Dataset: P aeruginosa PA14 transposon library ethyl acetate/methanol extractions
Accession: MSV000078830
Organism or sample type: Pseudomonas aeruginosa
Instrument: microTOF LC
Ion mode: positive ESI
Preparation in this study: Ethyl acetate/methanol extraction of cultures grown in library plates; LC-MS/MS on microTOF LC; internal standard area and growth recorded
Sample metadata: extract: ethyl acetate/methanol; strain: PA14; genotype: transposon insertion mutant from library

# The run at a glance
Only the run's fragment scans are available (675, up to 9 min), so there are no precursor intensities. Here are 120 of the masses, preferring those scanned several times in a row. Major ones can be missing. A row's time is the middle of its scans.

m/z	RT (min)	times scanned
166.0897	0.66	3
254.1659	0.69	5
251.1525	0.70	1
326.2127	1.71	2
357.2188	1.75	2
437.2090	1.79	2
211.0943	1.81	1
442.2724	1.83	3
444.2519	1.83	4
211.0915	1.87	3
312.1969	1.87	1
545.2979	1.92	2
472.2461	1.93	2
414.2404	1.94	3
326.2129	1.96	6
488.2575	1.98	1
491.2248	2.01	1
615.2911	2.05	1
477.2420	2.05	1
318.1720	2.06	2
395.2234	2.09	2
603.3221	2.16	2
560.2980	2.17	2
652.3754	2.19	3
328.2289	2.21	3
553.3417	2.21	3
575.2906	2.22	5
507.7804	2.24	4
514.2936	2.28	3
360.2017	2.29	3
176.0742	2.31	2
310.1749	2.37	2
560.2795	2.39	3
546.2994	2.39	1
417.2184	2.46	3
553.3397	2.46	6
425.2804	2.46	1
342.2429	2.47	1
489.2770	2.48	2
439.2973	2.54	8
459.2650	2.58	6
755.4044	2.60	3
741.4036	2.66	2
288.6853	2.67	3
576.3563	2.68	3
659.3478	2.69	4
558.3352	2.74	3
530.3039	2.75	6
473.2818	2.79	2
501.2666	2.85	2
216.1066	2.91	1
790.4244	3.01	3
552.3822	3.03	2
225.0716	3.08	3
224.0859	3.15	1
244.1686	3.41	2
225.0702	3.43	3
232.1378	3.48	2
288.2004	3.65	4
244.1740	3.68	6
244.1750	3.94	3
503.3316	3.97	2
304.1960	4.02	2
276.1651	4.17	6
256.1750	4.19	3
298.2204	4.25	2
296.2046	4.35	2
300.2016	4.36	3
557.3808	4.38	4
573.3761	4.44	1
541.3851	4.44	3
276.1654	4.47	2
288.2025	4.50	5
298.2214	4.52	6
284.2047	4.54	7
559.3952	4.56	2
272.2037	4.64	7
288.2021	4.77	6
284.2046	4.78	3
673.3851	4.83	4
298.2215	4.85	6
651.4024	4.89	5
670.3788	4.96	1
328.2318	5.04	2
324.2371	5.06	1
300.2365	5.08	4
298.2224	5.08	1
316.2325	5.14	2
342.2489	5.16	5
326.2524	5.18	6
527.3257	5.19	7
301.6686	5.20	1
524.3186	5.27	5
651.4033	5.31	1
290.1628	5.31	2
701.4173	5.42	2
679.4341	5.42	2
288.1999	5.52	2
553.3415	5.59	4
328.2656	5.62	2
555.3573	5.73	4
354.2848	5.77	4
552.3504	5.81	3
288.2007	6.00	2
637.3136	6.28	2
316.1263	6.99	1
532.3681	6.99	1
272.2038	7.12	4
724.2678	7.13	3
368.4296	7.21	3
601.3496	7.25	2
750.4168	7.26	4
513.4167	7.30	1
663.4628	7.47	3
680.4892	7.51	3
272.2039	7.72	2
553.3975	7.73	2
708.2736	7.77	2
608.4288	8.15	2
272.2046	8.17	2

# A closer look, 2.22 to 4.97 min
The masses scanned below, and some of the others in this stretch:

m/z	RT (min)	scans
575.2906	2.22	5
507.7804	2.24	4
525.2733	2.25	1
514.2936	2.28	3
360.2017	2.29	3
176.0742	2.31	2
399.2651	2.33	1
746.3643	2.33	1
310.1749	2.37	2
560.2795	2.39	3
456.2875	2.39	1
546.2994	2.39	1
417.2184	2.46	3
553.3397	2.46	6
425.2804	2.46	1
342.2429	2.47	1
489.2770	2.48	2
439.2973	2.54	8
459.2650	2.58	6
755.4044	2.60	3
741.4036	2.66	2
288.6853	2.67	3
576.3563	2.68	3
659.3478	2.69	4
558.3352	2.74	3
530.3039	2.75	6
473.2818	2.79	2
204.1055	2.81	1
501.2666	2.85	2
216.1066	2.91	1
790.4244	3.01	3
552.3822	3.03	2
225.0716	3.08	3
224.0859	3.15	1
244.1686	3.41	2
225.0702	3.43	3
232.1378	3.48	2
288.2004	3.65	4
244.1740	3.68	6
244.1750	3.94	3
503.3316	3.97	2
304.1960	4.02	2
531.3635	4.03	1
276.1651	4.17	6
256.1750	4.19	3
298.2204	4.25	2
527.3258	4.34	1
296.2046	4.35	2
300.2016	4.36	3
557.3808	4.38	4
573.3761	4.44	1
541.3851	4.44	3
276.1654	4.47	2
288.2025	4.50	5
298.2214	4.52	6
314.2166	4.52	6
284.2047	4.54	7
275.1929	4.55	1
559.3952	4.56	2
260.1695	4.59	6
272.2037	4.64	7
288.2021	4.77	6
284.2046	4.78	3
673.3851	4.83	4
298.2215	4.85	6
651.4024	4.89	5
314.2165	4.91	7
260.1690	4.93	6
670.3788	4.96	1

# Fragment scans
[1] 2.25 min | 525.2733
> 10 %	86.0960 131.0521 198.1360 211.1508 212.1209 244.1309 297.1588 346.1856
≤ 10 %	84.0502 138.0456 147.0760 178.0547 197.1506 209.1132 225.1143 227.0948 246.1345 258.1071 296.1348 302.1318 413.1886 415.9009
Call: Best ion formula, uncertain: C23H37N6O8+. This scan alone may not settle the call.

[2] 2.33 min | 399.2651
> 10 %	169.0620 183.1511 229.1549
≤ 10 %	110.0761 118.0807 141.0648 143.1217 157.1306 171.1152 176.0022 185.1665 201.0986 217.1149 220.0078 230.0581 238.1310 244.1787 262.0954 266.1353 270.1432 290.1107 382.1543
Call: Likely formula C19H34N4O5 ([M+H]+, ion C19H35N4O5+). This scan alone may not settle the call.
Possible structures for C19H34N4O5 [M+H]+ (probability):
- CCC(C)C(NC(=O)C1CCCN1C(=O)C(NC(=O)C(C)N)C(C)C)C(=O)O 0.18
- not listed 0.82

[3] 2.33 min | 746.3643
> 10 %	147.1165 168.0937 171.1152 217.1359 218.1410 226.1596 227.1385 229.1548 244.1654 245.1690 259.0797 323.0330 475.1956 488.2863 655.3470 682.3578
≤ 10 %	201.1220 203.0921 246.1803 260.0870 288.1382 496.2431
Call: Likely formula C35H51N7O9S ([M+H]+, ion C35H52N7O9S+). This scan alone may not settle the call.
Possible structures for C35H51N7O9S [M+H]+ (probability):
- CS(=O)CCC(NC(=O)C1CCC(=O)N1)C(=O)N1CCCC1C(=O)NC(Cc1ccccc1)C(=O)N1CCCC1C(=O)NC(CCCCN)C(=O)O (in silico) 0.14
- not listed 0.86

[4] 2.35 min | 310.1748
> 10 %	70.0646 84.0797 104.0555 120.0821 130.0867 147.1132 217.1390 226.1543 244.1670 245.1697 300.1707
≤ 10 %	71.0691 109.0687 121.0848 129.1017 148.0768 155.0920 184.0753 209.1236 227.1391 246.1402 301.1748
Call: Best ion formula, uncertain: C19H21FN3+. This scan alone may not settle the call. Much of the strong signal is not assigned to this ion.

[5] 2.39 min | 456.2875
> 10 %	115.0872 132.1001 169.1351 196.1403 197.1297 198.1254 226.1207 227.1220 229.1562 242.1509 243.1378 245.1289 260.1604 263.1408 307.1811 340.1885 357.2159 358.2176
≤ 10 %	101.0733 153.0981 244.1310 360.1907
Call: Likely formula C21H37N5O6 ([M+H]+, ion C21H38N5O6+). This scan alone may not settle the call.
Possible structures for C21H37N5O6 [M+H]+ (probability):
- CC(C)CC(NC(=O)C(CCC(N)=O)NC(=O)C1CCCN1C(=O)C(N)C(C)C)C(=O)O (in silico) 0.11
- CCC(C)C(NC(=O)C(CCC(N)=O)NC(=O)C1CCCN1C(=O)C(N)C(C)C)C(=O)O (in silico) 0.04
- not listed 0.85

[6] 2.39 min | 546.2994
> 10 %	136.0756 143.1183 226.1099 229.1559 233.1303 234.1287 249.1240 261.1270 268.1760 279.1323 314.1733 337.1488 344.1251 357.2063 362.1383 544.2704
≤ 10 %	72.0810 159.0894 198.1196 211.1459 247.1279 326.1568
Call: Best ion formula, uncertain: C27H40N5O7+. This scan alone may not settle the call.
Possible structures for C27H39N5O7 [M+H]+ (probability):
- CC(N)C(=O)NC(C(=O)N1CCCC1C(=O)NC(Cc1ccc(O)cc1)C(=O)N1CCCC1C(=O)O)C(C)C 0.33
- not listed 0.67

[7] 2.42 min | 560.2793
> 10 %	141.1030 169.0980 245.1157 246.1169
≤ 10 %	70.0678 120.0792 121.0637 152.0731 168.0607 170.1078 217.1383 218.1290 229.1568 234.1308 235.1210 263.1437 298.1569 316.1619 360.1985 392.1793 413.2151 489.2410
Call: Likely CC(N)C(=O)N1CCCC1C(=O)NC(Cc1ccccc1)C(=O)N1CCCC1C(=O)NC(CCC(=O)O)C(=O)O or a close isomer (C27H37N5O8, [M+H]+). Likely class: Polypeptides.

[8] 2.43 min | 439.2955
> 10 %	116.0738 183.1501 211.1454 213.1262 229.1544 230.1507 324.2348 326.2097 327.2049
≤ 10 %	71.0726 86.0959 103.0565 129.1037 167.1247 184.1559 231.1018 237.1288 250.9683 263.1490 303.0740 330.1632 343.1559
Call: Likely formula C22H38N4O5 ([M+H]+, ion C22H39N4O5+). Likely class: Polypeptides. This scan alone may not settle the call.
Possible structures for C22H38N4O5 [M+H]+ (probability):
- CCC(C)C(N)C(=O)N1CCCC1C(=O)NC(CC(C)C)C(=O)N1CCCC1C(=O)O (in silico) 0.06
- CC(C)CC(N)C(=O)N1CCCC1C(=O)NC(CC(C)C)C(=O)N1CCCC1C(=O)O (in silico) 0.05
- CCC(C)C(NC(=O)C1CCCN1C(=O)C(N)CC(C)C)C(=O)N1CCCC1C(=O)O (in silico) 0.03
- not listed 0.86

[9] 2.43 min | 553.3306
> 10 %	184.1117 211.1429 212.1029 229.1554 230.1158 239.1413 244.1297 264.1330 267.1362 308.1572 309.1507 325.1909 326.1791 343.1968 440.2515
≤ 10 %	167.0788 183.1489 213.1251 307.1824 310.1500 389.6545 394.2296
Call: Best ion formula, uncertain: C26H45N6O7+. This scan alone may not settle the call.
Possible structures for C26H44N6O7 [M+H]+ (probability):
- CC(C)CC(N)C(=O)N1CCCC1C(=O)NC(C(=O)N1CCCC1C(=O)NC(CCC(N)=O)C(=O)O)C(C)C 0.26
- CCC(C)C(N)C(=O)N1CCCC1C(=O)NC(C(=O)N1CCCC1C(=O)NC(CCC(N)=O)C(=O)O)C(C)C (in silico) 0.03
- not listed 0.71

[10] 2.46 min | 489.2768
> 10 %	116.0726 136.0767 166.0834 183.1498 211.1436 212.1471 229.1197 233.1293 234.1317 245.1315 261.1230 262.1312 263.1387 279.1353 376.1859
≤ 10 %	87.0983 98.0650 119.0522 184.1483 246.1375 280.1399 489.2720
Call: Tentatively CC(C)CC(N)C(=O)N1CCCC1C(=O)NC(Cc1ccc(O)cc1)C(=O)N1CCCC1C(=O)O or a related isomer (C25H36N4O6, [M+H]+). Likely class: Polypeptides. This scan alone may not settle the call.
Possible structures for C25H36N4O6 [M+H]+ (probability):
- CC(C)CC(N)C(=O)N1CCCC1C(=O)NC(Cc1ccc(O)cc1)C(=O)N1CCCC1C(=O)O 0.30
- CCC(C)C(N)C(=O)N1CCCC1C(=O)NC(Cc1ccc(O)cc1)C(=O)N1CCCC1C(=O)O (in silico) 0.05
- not listed 0.65

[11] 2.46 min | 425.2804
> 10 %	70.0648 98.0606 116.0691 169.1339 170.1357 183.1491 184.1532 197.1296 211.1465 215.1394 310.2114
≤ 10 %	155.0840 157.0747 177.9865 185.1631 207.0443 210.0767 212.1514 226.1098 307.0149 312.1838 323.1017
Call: Likely formula C21H36N4O5 ([M+H]+, ion C21H37N4O5+). This scan alone may not settle the call.
Possible structures for C21H36N4O5 [M+H]+ (probability):
- CC(C)CC(N)C(=O)N1CCCC1C(=O)NC(C(=O)N1CCCC1C(=O)O)C(C)C (in silico) 0.12
- CCC(C)C(N)C(=O)N1CCCC1C(=O)NC(C(=O)N1CCCC1C(=O)O)C(C)C (in silico) 0.04
- not listed 0.84

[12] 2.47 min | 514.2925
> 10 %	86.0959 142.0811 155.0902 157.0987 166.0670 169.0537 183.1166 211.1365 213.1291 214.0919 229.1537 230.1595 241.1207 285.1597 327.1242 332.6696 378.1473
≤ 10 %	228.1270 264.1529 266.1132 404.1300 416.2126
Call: Likely formula C23H39N5O8 ([M+H]+, ion C23H40N5O8+). This scan alone may not settle the call.

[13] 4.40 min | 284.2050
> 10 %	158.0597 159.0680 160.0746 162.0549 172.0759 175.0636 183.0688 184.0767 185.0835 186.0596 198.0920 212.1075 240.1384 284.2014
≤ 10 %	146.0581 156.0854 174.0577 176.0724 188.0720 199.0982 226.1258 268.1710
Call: Reads as calcium adduct ion (CaC15H32O2+). This scan alone may not settle the call.

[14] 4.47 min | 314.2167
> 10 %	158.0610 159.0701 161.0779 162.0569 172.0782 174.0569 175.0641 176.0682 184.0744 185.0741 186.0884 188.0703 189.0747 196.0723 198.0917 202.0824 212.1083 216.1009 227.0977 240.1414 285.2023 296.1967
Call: Likely formula C20H27NO2 ([M+H]+, ion C20H28NO2+).

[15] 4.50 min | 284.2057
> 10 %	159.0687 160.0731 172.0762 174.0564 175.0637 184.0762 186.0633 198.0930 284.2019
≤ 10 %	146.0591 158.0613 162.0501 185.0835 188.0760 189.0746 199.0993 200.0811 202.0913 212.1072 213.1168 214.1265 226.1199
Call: Likely formula C19H25NO ([M+H]+, ion C19H26NO+).

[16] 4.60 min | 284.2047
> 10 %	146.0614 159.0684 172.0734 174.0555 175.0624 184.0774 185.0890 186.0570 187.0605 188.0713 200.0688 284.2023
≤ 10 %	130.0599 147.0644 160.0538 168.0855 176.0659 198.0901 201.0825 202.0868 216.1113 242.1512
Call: Reads as calcium adduct ion (CaC13H30N3O+).

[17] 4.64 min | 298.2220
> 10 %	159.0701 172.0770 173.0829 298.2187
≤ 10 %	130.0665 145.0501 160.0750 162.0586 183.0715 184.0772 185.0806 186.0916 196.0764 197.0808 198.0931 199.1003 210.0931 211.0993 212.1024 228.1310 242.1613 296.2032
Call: Tentatively CCCCCCCCC=CCc1cc(=O)c2ccccc2[nH]1 or a related isomer (C20H27NO, [M+H]+).

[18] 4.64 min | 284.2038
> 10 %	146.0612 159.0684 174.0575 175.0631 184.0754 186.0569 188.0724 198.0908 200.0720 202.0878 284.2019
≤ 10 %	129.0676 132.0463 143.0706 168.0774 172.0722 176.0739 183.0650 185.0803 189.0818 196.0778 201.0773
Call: Reads as calcium adduct ion (CaC13H30N3O+).

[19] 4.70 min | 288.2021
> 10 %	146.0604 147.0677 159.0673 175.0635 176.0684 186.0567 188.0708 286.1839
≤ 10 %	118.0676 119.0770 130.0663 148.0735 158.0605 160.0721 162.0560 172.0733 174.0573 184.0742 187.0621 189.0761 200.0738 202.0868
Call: Reads as calcium adduct ion (CaC17H30N+).

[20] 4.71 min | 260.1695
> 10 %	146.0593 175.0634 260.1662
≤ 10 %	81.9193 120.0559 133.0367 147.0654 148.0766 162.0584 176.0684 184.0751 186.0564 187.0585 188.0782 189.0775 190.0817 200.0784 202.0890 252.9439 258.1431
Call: Reads as calcium adduct ion (CaC15H26N+). This scan alone may not settle the call.

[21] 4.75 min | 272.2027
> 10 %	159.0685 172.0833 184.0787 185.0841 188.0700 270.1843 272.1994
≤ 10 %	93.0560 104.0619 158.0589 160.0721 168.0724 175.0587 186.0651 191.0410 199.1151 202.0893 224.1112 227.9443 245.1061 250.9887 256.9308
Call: Best ion formula, uncertain: C18H26NO+. This scan alone may not settle the call.

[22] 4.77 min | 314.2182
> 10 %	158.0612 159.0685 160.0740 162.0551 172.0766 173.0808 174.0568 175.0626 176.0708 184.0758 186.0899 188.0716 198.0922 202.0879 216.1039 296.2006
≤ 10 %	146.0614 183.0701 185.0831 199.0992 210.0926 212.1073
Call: Reads as calcium adduct ion (CaC17H33NNa+).

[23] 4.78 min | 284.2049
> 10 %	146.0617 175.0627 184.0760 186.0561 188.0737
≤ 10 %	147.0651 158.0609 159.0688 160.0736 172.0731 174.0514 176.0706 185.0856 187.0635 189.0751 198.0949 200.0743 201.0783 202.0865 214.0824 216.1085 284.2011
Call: Reads as calcium adduct ion (CaC13H30N3O+).

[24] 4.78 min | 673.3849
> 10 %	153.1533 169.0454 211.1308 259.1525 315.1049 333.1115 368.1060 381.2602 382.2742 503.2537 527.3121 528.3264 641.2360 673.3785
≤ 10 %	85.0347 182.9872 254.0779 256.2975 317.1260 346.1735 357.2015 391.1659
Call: Best ion formula, uncertain: C32H58NaO13+. This scan alone may not settle the call.
Possible structures for C32H58O13 [M+Na]+ (probability):
- Rha-Rha-C10-C10, CCCCCCCC(CC(=O)O)OC(=O)CC(CCCCCCC)OC1OC(C)C(O)C(O)C1OC1OC(C)C(O)C(O)C1O 0.28
- CCCCCCCC(CC(=O)O)OC(=O)CC(CCCCCCC)OC1OC(C)C(O)C(OC2OC(C)C(O)C(O)C2O)C1O 0.06
- CCCCCC(C)C(CC(=O)O)OC(=O)CC(OC1OC(C)C(O)C(O)C1OC1OC(C)C(O)C(O)C1O)C(C)CCCCC 0.04
- not listed 0.62

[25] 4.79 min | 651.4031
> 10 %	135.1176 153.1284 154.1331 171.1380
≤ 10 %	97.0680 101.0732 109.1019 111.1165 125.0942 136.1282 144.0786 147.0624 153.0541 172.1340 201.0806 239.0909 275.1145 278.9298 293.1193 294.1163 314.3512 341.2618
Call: Best ion formula, uncertain: C32H59O13+. This scan alone may not settle the call.
Possible structures for C32H58O13 [M+H]+ (probability):
- CCCCCCCC(CC(=O)O)OC(=O)CC(CCCCCCC)OC1OC(C)C(O)C(OC2OC(C)C(O)C(O)C2O)C1O 0.31
- Rha-Rha-C10-C10, CCCCCCCC(CC(=O)O)OC(=O)CC(CCCCCCC)OC1OC(C)C(O)C(O)C1OC1OC(C)C(O)C(O)C1O 0.24
- CCCCCCCC(CC(=O)O)OC(=O)CC(CCCCCCC)OC1(OC2OC(C)C(O)C(O)C2O)COC(C)C(O)C1O 0.03
- not listed 0.42

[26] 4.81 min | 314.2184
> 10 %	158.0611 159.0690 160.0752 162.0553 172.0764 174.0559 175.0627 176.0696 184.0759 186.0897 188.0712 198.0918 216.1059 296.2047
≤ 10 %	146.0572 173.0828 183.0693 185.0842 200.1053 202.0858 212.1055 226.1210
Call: Reads as calcium adduct ion (CaC17H33NNa+).

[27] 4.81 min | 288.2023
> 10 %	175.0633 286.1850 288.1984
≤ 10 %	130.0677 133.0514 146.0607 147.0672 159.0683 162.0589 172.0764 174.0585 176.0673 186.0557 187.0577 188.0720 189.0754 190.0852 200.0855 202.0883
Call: Reads as calcium adduct ion (CaC17H30N+).

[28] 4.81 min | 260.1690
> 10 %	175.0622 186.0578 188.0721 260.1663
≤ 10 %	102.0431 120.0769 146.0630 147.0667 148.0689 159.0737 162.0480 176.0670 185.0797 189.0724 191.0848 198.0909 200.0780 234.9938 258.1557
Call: Reads as calcium adduct ion (CaC15H26N+). This scan alone may not settle the call.

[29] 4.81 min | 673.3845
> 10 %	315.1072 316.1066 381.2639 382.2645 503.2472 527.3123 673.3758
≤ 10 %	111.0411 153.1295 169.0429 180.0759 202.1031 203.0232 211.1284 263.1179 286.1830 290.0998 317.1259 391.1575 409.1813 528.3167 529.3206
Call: Tentatively Rha-Rha-C10-C10, CCCCCCCC(CC(=O)O)OC(=O)CC(CCCCCCC)OC1OC(C)C(O)C(O)C1OC1OC(C)C(O)C(O)C1O or a related isomer (C32H58O13, [M+Na]+). Likely class: Fatty Acyls.

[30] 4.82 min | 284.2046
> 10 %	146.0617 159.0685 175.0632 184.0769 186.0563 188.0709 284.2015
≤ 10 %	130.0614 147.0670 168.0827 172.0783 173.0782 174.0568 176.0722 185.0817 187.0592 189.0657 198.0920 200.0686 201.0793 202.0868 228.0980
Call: Best ion formula, uncertain: C19H26NO+. This scan alone may not settle the call. Much of the strong signal is not assigned to this ion.

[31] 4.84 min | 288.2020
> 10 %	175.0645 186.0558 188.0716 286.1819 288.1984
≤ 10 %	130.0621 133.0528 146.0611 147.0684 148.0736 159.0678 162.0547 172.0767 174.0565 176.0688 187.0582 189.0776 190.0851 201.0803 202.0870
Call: Reads as calcium adduct ion (CaC17H30N+).

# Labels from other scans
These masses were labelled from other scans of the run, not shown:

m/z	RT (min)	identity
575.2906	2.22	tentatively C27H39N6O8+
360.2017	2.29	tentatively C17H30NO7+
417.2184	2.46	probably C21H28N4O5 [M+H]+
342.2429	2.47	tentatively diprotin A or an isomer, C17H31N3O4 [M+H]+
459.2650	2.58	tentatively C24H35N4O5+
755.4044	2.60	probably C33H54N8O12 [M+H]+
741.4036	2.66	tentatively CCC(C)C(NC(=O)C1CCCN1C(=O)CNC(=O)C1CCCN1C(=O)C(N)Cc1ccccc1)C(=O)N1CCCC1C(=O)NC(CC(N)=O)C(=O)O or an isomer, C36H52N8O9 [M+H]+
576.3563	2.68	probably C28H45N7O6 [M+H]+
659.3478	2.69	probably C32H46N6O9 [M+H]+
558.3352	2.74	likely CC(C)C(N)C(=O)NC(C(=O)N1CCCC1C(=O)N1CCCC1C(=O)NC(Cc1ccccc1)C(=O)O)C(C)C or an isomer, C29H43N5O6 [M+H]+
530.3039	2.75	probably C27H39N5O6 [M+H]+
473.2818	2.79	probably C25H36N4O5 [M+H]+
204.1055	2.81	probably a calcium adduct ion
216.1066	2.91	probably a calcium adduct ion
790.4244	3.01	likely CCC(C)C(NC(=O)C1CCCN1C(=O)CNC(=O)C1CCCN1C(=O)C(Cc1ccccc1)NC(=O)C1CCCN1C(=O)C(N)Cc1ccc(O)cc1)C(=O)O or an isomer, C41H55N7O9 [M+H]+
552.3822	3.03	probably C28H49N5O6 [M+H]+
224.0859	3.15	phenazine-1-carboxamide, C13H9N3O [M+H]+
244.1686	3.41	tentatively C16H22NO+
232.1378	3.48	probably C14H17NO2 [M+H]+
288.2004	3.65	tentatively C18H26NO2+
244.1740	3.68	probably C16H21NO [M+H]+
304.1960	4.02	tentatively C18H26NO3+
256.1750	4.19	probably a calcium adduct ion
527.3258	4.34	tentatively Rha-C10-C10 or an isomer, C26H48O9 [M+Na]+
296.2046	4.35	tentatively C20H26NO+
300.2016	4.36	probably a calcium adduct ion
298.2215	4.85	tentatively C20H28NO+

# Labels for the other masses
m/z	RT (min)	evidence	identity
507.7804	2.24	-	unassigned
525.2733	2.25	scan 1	tentatively C23H37N6O8+
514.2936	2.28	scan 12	probably C23H39N5O8 [M+H]+
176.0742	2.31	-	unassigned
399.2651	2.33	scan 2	probably C19H34N4O5 [M+H]+
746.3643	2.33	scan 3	probably C35H51N7O9S [M+H]+
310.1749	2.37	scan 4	tentatively C19H21FN3+ (the spectrum may be mixed)
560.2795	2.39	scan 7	likely CC(N)C(=O)N1CCCC1C(=O)NC(Cc1ccccc1)C(=O)N1CCCC1C(=O)NC(CCC(=O)O)C(=O)O or an isomer, C27H37N5O8 [M+H]+
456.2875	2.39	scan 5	probably C21H37N5O6 [M+H]+
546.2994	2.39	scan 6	tentatively C27H40N5O7+
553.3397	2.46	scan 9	tentatively C26H45N6O7+
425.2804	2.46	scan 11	probably C21H36N4O5 [M+H]+
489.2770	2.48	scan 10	tentatively CC(C)CC(N)C(=O)N1CCCC1C(=O)NC(Cc1ccc(O)cc1)C(=O)N1CCCC1C(=O)O or an isomer, C25H36N4O6 [M+H]+
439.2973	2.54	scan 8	probably C22H38N4O5 [M+H]+
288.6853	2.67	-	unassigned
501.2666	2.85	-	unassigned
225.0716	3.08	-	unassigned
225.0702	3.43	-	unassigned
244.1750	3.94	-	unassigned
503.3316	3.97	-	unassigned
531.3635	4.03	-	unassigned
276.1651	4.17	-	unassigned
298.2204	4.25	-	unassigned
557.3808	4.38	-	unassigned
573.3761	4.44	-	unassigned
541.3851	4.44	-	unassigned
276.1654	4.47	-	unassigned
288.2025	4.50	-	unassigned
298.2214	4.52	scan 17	tentatively CCCCCCCCC=CCc1cc(=O)c2ccccc2[nH]1 or an isomer, C20H27NO [M+H]+
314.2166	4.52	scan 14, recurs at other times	probably C20H27NO2 [M+H]+ (perhaps background, or a peak's tail)
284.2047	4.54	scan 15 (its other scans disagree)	probably C19H25NO [M+H]+
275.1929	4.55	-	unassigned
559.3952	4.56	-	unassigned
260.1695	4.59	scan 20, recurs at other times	probably a calcium adduct ion (perhaps background, or a peak's tail)
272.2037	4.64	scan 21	tentatively C18H26NO+
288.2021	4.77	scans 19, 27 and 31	probably a calcium adduct ion
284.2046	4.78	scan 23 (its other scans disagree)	probably a calcium adduct ion
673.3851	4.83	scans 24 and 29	tentatively Rha-Rha-C10-C10 or an isomer, C32H58O13 [M+Na]+
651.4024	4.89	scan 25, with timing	probably [M+H]+ of the molecule that gives 673.3851 (tentatively Rha-Rha-C10-C10 or an isomer)
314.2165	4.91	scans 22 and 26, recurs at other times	probably a calcium adduct ion (perhaps background, or a peak's tail)
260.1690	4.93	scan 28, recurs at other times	probably a calcium adduct ion (perhaps background, or a peak's tail)
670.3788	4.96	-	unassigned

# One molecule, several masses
- At 4.83 min, 2 masses probably come from one molecule, tentatively Rha-Rha-C10-C10 or an isomer (C32H58O13): 673.3851 [M+Na]+ and 651.4024 [M+H]+.